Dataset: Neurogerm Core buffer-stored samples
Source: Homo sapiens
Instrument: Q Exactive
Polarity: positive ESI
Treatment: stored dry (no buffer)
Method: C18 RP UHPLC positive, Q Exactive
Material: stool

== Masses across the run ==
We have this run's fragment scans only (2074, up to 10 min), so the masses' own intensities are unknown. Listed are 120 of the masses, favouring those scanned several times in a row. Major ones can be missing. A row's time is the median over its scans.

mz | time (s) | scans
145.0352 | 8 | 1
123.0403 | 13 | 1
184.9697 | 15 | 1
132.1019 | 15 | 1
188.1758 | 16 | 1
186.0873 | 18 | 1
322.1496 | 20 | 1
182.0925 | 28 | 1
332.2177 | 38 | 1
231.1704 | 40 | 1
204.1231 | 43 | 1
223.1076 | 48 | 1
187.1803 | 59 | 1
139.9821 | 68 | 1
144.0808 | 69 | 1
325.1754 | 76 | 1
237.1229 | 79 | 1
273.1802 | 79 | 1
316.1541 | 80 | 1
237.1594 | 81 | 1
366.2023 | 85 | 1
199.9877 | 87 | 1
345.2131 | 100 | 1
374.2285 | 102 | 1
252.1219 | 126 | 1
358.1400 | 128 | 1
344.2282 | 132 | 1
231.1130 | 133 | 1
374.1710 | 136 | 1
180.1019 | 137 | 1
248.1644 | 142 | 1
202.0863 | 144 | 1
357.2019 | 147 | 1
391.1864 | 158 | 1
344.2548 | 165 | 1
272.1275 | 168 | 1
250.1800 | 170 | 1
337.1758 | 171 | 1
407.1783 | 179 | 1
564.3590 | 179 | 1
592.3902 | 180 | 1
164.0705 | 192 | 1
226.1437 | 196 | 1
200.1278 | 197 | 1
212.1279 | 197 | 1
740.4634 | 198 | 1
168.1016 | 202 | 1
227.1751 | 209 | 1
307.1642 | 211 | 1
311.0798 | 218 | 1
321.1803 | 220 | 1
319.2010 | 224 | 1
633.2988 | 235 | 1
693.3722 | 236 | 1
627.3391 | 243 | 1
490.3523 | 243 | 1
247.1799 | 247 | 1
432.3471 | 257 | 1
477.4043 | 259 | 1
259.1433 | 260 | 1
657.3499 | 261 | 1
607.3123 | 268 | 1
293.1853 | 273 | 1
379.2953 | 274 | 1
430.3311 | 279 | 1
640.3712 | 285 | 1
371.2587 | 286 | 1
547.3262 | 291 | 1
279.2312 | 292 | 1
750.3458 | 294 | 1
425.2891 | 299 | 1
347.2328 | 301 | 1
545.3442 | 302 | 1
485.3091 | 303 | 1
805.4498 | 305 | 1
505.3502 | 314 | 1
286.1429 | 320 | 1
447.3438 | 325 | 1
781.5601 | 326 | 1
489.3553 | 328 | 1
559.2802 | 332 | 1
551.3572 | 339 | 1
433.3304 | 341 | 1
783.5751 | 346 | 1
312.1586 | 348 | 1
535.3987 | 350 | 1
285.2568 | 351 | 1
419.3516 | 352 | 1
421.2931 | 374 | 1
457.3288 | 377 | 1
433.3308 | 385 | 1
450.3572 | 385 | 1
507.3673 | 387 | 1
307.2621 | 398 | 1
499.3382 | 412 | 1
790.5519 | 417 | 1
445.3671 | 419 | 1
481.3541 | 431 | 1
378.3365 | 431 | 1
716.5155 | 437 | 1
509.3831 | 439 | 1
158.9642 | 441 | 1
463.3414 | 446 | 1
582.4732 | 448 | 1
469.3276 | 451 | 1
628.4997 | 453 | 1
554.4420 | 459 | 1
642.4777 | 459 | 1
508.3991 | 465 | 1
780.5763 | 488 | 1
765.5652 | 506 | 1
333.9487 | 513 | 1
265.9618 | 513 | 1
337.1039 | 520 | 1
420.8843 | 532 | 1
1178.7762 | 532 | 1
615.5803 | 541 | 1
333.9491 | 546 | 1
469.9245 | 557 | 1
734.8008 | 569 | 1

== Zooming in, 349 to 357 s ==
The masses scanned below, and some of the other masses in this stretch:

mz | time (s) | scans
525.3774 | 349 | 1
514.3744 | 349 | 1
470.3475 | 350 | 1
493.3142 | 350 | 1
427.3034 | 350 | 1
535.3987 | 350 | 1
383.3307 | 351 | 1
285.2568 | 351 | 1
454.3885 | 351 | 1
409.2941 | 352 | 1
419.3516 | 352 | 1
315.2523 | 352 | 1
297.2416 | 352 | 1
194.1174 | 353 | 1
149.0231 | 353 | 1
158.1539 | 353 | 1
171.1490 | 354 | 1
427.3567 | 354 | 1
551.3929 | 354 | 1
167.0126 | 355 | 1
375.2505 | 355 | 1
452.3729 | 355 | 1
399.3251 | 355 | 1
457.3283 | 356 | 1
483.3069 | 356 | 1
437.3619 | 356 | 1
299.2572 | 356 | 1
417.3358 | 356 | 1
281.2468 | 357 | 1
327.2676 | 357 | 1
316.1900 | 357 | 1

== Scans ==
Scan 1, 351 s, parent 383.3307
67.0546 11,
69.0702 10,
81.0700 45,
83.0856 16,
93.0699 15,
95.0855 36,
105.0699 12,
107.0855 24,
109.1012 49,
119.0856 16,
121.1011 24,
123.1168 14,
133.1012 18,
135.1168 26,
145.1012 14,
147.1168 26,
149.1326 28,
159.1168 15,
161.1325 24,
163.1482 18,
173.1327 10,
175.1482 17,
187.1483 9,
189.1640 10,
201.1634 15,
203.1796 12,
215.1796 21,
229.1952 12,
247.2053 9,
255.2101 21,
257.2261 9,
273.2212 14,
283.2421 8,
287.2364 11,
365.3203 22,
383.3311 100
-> The ion is C27H43O+. Estimated probability 0.99.
Fragment ions:
  67.0546 C5H7+
  69.0702 C5H9+
  81.0700 C6H9+
  83.0856 C6H11+
  93.0699 C7H9+
  95.0855 C7H11+
  105.0699 C8H9+
  107.0855 C8H11+
  109.1012 C8H13+
  119.0856 C9H11+
  121.1011 C9H13+
  123.1168 C9H15+
  133.1012 C10H13+
  135.1168 C10H15+
  145.1012 C11H13+
  147.1168 C11H15+
  149.1326 C11H17+
  159.1168 C12H15+
  161.1325 C12H17+
  163.1482 C12H19+
  173.1327 C13H17+
  175.1482 C13H19+
  187.1483 C14H19+
  189.1640 C14H21+
  201.1634 C15H21+
  203.1796 C15H23+
  215.1796 C16H23+
  229.1952 C17H25+
  247.2053 C17H27O+
  255.2101 C19H27+
  257.2261 C19H29+
  273.2212 C19H29O+
  283.2421 C21H31+
  287.2364 C20H31O+ loss of C7H12
  365.3203 C27H41+ loss of H2O
  383.3311 C27H43O+ precursor

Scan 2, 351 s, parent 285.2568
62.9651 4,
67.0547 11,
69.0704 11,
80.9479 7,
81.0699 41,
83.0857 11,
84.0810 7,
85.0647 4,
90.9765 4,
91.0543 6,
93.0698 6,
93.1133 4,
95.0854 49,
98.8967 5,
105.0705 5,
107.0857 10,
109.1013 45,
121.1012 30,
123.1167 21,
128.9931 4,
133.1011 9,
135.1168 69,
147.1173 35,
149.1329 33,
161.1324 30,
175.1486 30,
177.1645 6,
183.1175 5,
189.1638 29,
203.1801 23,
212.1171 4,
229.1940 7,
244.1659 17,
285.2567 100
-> Neutral losses: C4H8 to 229.1940. Fragments with one fitting formula: 161.1324 C12H17+, 149.1329 C11H17+, 147.1173 C11H15+, 135.1168 C10H15+, 133.1011 C10H13+, 123.1167 C9H15+, 121.1012 C9H13+, 109.1013 C8H13+, 107.0857 C8H11+, 105.0705 C8H9+, 95.0854 C7H11+, 93.0698 C7H9+, 91.0543 C7H7+, 84.0810 C5H10N+, 83.0857 C6H11+, 81.0699 C6H9+, 69.0704 C5H9+, 67.0547 C5H7+. No confident formula. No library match.

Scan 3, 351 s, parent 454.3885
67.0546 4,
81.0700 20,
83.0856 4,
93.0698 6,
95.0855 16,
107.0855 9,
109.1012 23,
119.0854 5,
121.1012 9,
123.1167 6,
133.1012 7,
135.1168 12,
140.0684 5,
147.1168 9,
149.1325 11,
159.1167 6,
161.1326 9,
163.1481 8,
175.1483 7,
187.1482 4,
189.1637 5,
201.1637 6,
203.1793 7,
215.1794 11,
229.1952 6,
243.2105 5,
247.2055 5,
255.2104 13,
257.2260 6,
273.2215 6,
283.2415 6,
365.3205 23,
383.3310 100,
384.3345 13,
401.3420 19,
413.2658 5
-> Likely formula C27H48O4 ([M+NH4]+, ion C27H52NO4+). Estimated probability 0.97.
Fragment ions:
  81.0700 C6H9+
  83.0856 C6H11+
  93.0698 C7H9+
  95.0855 C7H11+
  107.0855 C8H11+
  109.1012 C8H13+
  119.0854 C9H11+
  121.1012 C9H13+
  123.1167 C9H15+
  133.1012 C10H13+
  135.1168 C10H15+
  147.1168 C11H15+
  149.1325 C11H17+
  159.1167 C12H15+
  161.1326 C12H17+
  163.1481 C12H19+
  175.1483 C13H19+
  187.1482 C14H19+
  189.1637 C14H21+
  201.1637 C15H21+
  203.1793 C15H23+
  215.1794 C16H23+
  229.1952 C17H25+
  243.2105 C18H27+
  247.2055 C17H27O+
  365.3205 C27H41+
  383.3310 C27H43O+
  401.3420 C27H45O2+ loss of 2 H2O + NH3
Chance of each structure for C27H48O4 [M+NH4]+:
  11% Cholestane-3,7,12,25-tetrol, CC(CCCC(C)(C)O)C1CCC2C3C(O)CC4CC(O)CCC4(C)C3CC(O)C12C
  8% 5beta-cholestane-3alpha,7alpha,12alpha,26-tetrol, CC(CO)CCCC(C)C1CCC2C3C(O)CC4CC(O)CCC4(C)C3CC(O)C12C
  5% 5beta-cholestane-3alpha,7alpha,12alpha,24-tetrol, CC(C)C(O)CCC(C)C1CCC2C3C(O)CC4CC(O)CCC4(C)C3CC(O)C12C
  3% 5beta-Cholestane-3alpha,7alpha,12alpha,23-tetrol, CC(C)CC(O)CC(C)C1CCC2C3C(O)CC4CC(O)CCC4(C)C3CC(O)C12C
  73% none of these

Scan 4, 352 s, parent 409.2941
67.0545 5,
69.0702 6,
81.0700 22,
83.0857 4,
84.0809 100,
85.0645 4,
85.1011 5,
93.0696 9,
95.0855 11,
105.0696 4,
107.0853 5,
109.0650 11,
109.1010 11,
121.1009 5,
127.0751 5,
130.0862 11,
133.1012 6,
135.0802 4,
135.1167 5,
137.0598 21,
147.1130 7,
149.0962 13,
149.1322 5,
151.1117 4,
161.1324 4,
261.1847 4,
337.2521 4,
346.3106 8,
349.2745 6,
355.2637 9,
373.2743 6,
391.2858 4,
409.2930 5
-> Fragments with one fitting formula: 149.0962 C10H13O+, 147.1130 C6H15N2O2+, 135.1167 C10H15+, 133.1012 C10H13+, 130.0862 C6H12NO2+, 121.1009 C9H13+, 109.1010 C8H13+, 109.0650 C7H9O+, 107.0853 C8H11+, 95.0855 C7H11+, 93.0696 C7H9+, 84.0809 C5H10N+, 81.0700 C6H9+, 69.0702 C5H9+, 67.0545 C5H7+. No confident formula. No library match.

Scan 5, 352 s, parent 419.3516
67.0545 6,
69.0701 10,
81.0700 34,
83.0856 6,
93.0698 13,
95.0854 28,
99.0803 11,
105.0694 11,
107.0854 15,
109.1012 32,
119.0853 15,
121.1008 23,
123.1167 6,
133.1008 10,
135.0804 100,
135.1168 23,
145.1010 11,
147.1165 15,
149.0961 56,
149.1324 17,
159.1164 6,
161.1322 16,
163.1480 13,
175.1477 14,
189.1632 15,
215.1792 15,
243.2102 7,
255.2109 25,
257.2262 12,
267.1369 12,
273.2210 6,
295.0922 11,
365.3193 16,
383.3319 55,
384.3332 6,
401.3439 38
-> Elutes with scan 3, and the two masses fit one molecule, C27H48O4, as [M+NH4]+ there and [M+H-H2O]+ here. So this ion is probably C27H47O3+.
Fragment ions:
  67.0545 C5H7+
  69.0701 C5H9+
  81.0700 C6H9+
  83.0856 C6H11+
  93.0698 C7H9+
  95.0854 C7H11+
  99.0803 C6H11O+
  105.0694 C8H9+
  107.0854 C8H11+
  109.1012 C8H13+
  119.0853 C9H11+
  121.1008 C9H13+
  123.1167 C9H15+
  133.1008 C10H13+
  135.0804 C9H11O+
  135.1168 C10H15+
  145.1010 C11H13+
  147.1165 C11H15+
  149.0961 C10H13O+
  149.1324 C11H17+
  159.1164 C12H15+
  161.1322 C12H17+
  163.1480 C12H19+
  175.1477 C13H19+
  189.1632 C14H21+
  215.1792 C16H23+
  243.2102 C18H27+
  257.2262 C19H29+
  273.2210 C19H29O+
  365.3193 C27H41+ loss of 3 H2O
  383.3319 C27H43O+ loss of 2 H2O

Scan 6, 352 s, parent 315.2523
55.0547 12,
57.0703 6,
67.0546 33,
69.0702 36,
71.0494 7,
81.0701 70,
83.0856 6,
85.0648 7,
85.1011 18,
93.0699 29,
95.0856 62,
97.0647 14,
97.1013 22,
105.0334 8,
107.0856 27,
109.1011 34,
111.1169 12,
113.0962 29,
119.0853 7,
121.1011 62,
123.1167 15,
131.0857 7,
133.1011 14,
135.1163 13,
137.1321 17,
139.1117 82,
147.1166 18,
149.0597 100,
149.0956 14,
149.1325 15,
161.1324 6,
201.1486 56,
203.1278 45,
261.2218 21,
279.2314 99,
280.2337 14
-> C18H34O4, [M+H]+: FA 18:1;O2 or an isomer (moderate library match). The places of the oxygens and of any double bond are not determined.
Fragment ions:
  55.0547 C4H7+
  57.0703 C4H9+
  67.0546 C5H7+
  69.0702 C5H9+
  71.0494 C4H7O+
  81.0701 C6H9+
  83.0856 C6H11+
  85.0648 C5H9O+
  85.1011 C6H13+
  93.0699 C7H9+
  95.0856 C7H11+
  97.1013 C7H13+
  105.0334 C7H5O+
  107.0856 C8H11+
  109.1011 C8H13+
  113.0962 C7H13O+
  119.0853 C9H11+
  121.1011 C9H13+
  123.1167 C9H15+
  133.1011 C10H13+
  135.1163 C10H15+
  137.1321 C10H17+
  147.1166 C11H15+
  149.1325 C11H17+
  161.1324 C12H17+
  261.2218 C18H29O+ loss of 3 H2O
  279.2314 C18H31O2+ loss of 2 H2O

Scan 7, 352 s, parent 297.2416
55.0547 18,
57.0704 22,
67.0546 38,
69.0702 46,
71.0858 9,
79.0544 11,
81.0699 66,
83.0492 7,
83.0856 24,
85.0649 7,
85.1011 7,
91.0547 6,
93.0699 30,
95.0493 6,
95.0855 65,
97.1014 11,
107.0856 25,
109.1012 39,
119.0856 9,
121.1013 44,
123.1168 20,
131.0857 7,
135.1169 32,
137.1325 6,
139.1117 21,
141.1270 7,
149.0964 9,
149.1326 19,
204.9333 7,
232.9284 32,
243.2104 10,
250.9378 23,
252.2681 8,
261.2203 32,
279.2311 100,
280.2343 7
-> Appears at about the same time as scan 6, and together they fit one molecule, C18H34O4, as [M+H]+ there and [M+H-H2O]+ here. That would make the ion C18H33O3+.
Fragment ions:
  55.0547 C4H7+
  57.0704 C4H9+
  67.0546 C5H7+
  69.0702 C5H9+
  71.0858 C5H11+
  79.0544 C6H7+
  81.0699 C6H9+
  83.0492 C5H7O+
  83.0856 C6H11+
  85.0649 C5H9O+
  85.1011 C6H13+
  91.0547 C7H7+
  93.0699 C7H9+
  95.0493 C6H7O+
  95.0855 C7H11+
  97.1014 C7H13+
  107.0856 C8H11+
  109.1012 C8H13+
  119.0856 C9H11+
  121.1013 C9H13+
  123.1168 C9H15+
  131.0857 C10H11+
  135.1169 C10H15+
  137.1325 C10H17+
  139.1117 C9H15O+
  141.1270 C9H17O+
  149.0964 C10H13O+
  149.1326 C11H17+
  243.2104 C18H27+ loss of 3 H2O
  261.2203 C18H29O+ loss of 2 H2O
  279.2311 C18H31O2+ loss of H2O

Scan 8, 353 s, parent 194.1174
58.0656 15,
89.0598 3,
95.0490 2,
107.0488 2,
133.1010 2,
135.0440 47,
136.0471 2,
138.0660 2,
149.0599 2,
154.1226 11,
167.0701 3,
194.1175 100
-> Tentatively (4-carboxyphenyl)methyl-trimethylazanium, C[N+](C)(C)Cc1ccc(C(=O)O)cc1 (C11H16NO2, [M]+). Estimated probability 0.55.
Fragment ions:
  58.0656 C3H8N+
  95.0490 C6H7O+ loss of C5H9NO
  107.0488 C7H7O+ loss of C4H9NO
  135.0440 C8H7O2+ loss of C3H9N
  194.1175 C11H16NO2+ precursor
Chance of each structure for C11H16NO2 [M]+:
  55% (4-carboxyphenyl)methyl-trimethylazanium, C[N+](C)(C)Cc1ccc(C(=O)O)cc1
  6% (3-carboxyphenyl)methyl-trimethylazanium, C[N+](C)(C)Cc1cccc(C(=O)O)c1
  39% none of these

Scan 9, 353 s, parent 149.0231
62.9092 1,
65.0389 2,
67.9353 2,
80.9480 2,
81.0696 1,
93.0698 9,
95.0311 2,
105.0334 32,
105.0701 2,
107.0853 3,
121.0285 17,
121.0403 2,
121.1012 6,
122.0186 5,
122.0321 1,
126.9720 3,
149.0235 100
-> The ion is C8H5O3+. May be an in-source fragment. Estimated probability 0.99.
Fragment ions:
  65.0389 C5H5+ loss of C3O3
  105.0334 C7H5O+ loss of CO2
  121.0285 C7H5O2+ loss of CO
  149.0235 C8H5O3+ precursor

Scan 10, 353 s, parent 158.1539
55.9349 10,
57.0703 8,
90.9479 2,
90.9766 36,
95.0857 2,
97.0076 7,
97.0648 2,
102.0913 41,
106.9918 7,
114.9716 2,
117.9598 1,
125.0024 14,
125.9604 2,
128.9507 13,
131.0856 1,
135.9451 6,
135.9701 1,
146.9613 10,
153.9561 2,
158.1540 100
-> Likely formula C9H19NO ([M+H]+, ion C9H20NO+).

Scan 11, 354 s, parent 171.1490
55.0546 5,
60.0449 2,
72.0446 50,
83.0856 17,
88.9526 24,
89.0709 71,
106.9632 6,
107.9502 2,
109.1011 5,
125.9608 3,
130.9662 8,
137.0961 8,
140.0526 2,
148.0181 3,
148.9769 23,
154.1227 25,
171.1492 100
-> Likely 3-Cyclohexyl-1,1-dimethylurea, CN(C)C(=O)NC1CCCCC1 (C9H18N2O, [M+H]+). Estimated probability 0.72.
Fragment ions:
  55.0546 C4H7+
  72.0446 C3H6NO+ loss of C6H13N
  83.0856 C6H11+ loss of C3H8N2O
  89.0709 C3H9N2O+ loss of C6H10
  109.1011 C8H13+ loss of CH6N2O
  154.1227 C9H16NO+ loss of NH3
  171.1492 C9H19N2O+ precursor
Chance of each structure for C9H18N2O [M+H]+:
  72% 3-Cyclohexyl-1,1-dimethylurea, CN(C)C(=O)NC1CCCCC1
  28% none of these

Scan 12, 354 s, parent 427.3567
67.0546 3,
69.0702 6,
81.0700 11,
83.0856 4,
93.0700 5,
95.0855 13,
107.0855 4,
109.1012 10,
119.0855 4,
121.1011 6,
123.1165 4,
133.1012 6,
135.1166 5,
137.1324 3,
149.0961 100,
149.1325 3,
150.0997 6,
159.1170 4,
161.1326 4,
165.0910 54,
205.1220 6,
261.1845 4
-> The ion is C29H47O2+. Estimated probability 0.97. Class: Prenol lipids. A better scan would help confirm this.
Fragment ions:
  69.0702 C5H9+
  81.0700 C6H9+
  93.0700 C7H9+
  95.0855 C7H11+
  107.0855 C8H11+
  109.1012 C8H13+
  121.1011 C9H13+
  123.1165 C9H15+
  133.1012 C10H13+
  135.1166 C10H15+
  149.0961 C10H13O+
  161.1326 C12H17+
  165.0910 C10H13O2+
  205.1220 C13H17O2+
Chance of each structure for C29H46O2 [M+H]+:
  36% CC(C)=CCCC(C)=CCCC(C)CCCC1(C)CCc2c(C)c(O)c(C)c(C)c2O1
  12% CC(C)=CCCC(C)=CCCC(C)=CCCC(C)CCc1c(C)c(O)c(C)c(C)c1O
  52% none of these

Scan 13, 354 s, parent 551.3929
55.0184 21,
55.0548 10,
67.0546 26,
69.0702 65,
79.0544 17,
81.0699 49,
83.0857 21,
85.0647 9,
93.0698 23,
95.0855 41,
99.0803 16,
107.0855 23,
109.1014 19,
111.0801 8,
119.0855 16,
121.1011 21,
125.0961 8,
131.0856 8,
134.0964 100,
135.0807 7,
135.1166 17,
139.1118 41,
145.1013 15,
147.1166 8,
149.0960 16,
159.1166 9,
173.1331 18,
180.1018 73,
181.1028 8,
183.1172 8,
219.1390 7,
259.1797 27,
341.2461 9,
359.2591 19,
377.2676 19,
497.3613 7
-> Fragments with one fitting formula: 173.1331 C13H17+, 159.1166 C12H15+, 147.1166 C11H15+, 145.1013 C11H13+, 139.1118 C9H15O+, 135.1166 C10H15+, 135.0807 C9H11O+, 134.0964 C9H12N+, 131.0856 C10H11+, 125.0961 C8H13O+, 121.1011 C9H13+, 119.0855 C9H11+, 109.1014 C8H13+, 107.0855 C8H11+, 95.0855 C7H11+, 93.0698 C7H9+, 83.0857 C6H11+, 81.0699 C6H9+, 79.0544 C6H7+, 69.0702 C5H9+, 67.0546 C5H7+, 55.0548 C4H7+, 55.0184 C3H3O+. No confident formula. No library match.

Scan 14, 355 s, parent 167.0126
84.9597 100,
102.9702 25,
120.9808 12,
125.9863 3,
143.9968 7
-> Reads as inorganic or metal-containing ion. Estimated probability 0.80.

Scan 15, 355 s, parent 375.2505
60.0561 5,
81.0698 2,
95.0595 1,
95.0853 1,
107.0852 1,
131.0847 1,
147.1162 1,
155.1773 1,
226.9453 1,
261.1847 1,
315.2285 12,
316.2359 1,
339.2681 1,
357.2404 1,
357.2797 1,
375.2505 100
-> The ion is C21H36NaO4+. Estimated probability 0.92.
Fragment ions:
  81.0698 C6H9+
  95.0853 C7H11+
  107.0852 C8H11+
  131.0847 C10H11+
  147.1162 C11H15+
  261.1847 C17H25O2+
  315.2285 C19H32NaO2+ loss of C2H4O2
  357.2404 C21H34NaO3+ loss of H2O
  375.2505 C21H36NaO4+ precursor

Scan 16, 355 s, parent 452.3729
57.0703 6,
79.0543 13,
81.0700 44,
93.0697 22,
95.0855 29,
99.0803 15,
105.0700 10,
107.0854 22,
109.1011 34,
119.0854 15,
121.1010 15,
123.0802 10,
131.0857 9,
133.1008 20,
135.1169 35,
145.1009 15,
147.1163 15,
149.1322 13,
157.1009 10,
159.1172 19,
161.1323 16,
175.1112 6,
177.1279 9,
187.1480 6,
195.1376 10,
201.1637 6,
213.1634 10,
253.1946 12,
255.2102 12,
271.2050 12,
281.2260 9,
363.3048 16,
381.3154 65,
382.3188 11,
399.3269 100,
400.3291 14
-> Likely formula C27H46O4 ([M+NH4]+, ion C27H50NO4+). Estimated probability 0.94. Class: Steroids and steroid derivatives.
Fragment ions:
  57.0703 C4H9+
  79.0543 C6H7+
  81.0700 C6H9+
  93.0697 C7H9+
  95.0855 C7H11+
  99.0803 C6H11O+
  105.0700 C8H9+
  107.0854 C8H11+
  109.1011 C8H13+
  119.0854 C9H11+
  121.1010 C9H13+
  123.0802 C8H11O+
  131.0857 C10H11+
  133.1008 C10H13+
  135.1169 C10H15+
  145.1009 C11H13+
  147.1163 C11H15+
  149.1322 C11H17+
  157.1009 C12H13+
  159.1172 C12H15+
  161.1323 C12H17+
  175.1112 C12H15O+
  177.1279 C12H17O+
  187.1480 C14H19+
  195.1376 C12H19O2+
  201.1637 C15H21+
  213.1634 C16H21+
  363.3048 C27H39+
  381.3154 C27H41O+
  399.3269 C27H43O2+ loss of 2 H2O + NH3
Chance of each structure for C27H46O4 [M+NH4]+:
  12% 3alpha,7alpha,12alpha-trihydroxy-5beta-cholestan-26-al, CC(C=O)CCCC(C)C1CCC2C3C(O)CC4CC(O)CCC4(C)C3CC(O)C12C
  4% 5-Cholestene-3beta,7alpha,12alpha,25-tetrol, CC(CCCC(C)(C)O)C1CCC2C3C(O)C=C4CC(O)CCC4(C)C3CC(O)C12C
  3% CC(CCC(O)C(C)(C)O)C1CCC2C3C(O)CC4CC(=O)CCC4(C)C3CCC12C
  81% none of these

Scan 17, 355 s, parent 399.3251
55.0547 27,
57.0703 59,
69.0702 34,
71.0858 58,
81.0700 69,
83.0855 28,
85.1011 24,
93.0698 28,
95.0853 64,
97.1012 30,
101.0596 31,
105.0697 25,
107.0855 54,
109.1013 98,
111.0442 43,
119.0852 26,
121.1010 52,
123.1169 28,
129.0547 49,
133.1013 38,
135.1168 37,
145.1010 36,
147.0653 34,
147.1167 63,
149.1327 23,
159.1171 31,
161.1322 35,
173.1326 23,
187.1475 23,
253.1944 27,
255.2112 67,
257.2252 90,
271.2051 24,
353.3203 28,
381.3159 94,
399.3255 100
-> The ion is C27H43O2+. Estimated probability 1.00.
Fragment ions:
  55.0547 C4H7+
  57.0703 C4H9+
  69.0702 C5H9+
  71.0858 C5H11+
  81.0700 C6H9+
  83.0855 C6H11+
  85.1011 C6H13+
  93.0698 C7H9+
  95.0853 C7H11+
  97.1012 C7H13+
  101.0596 C5H9O2+
  105.0697 C8H9+
  107.0855 C8H11+
  109.1013 C8H13+
  111.0442 C6H7O2+
  119.0852 C9H11+
  121.1010 C9H13+
  123.1169 C9H15+
  133.1013 C10H13+
  135.1168 C10H15+
  145.1010 C11H13+
  147.1167 C11H15+
  149.1327 C11H17+
  159.1171 C12H15+
  161.1322 C12H17+
  173.1326 C13H17+
  187.1475 C14H19+
  253.1944 C19H25+
  255.2112 C19H27+
  257.2252 C19H29+
  271.2051 C19H27O+
  353.3203 C26H41+ loss of CH2O2
  381.3159 C27H41O+ loss of H2O
  399.3255 C27H43O2+ precursor

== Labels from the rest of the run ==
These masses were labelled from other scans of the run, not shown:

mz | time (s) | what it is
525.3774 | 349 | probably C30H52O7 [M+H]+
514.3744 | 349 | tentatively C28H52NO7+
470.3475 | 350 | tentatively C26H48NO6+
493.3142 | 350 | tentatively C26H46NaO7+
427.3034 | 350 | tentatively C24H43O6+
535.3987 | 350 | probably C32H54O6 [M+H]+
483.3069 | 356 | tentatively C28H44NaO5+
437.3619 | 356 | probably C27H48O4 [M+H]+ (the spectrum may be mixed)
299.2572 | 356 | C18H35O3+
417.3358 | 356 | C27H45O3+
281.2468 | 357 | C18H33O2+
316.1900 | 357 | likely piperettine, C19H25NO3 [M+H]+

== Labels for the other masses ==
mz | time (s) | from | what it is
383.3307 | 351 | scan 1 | C27H43O+
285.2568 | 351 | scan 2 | unknown
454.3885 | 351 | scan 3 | probably C27H48O4 [M+NH4]+
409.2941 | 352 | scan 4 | unknown
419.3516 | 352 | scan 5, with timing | probably [M+H-H2O]+ of the molecule that gives 454.3885 (C27H48O4)
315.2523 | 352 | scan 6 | tentatively FA 18:1;O2 or an isomer, C18H34O4 [M+H]+
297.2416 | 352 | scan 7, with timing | probably [M+H-H2O]+ of the molecule that gives 315.2523 (tentatively FA 18:1;O2 or an isomer)
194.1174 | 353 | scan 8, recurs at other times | tentatively (4-carboxyphenyl)methyl-trimethylazanium, C11H16NO2 [M]+, usually a lab contaminant (perhaps background, or a peak's tail)
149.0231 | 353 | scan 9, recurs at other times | C8H5O3+ (perhaps background, or a peak's tail)
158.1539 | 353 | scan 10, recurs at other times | probably C9H19NO [M+H]+ (perhaps background, or a peak's tail)
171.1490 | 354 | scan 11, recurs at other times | likely 3-Cyclohexyl-1,1-dimethylurea, C9H18N2O [M+H]+ (perhaps background, or a peak's tail)
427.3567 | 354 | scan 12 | probably C29H47O2+
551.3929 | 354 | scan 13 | unknown
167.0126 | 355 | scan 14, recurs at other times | probably an inorganic or metal-containing ion (perhaps background, or a peak's tail)
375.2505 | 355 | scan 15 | C21H36NaO4+
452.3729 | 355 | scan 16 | probably C27H46O4 [M+NH4]+
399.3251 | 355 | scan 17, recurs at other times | C27H43O2+ (perhaps background, or a peak's tail)
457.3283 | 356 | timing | probably [M+Na]+ of the molecule that gives 452.3729 (C27H46O4)
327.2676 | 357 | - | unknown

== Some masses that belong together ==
- At 351 s, 2 masses probably come from one molecule, C27H48O4: 454.3885 [M+NH4]+ and 419.3516 [M+H-H2O]+.
- At 352 s, 2 masses probably come from one molecule, tentatively FA 18:1;O2 or an isomer (C18H34O4): 315.2523 [M+H]+ and 297.2416 [M+H-H2O]+.
- At 355 s, 2 masses probably come from one molecule, C27H46O4: 452.3729 [M+NH4]+ and 457.3283 [M+Na]+.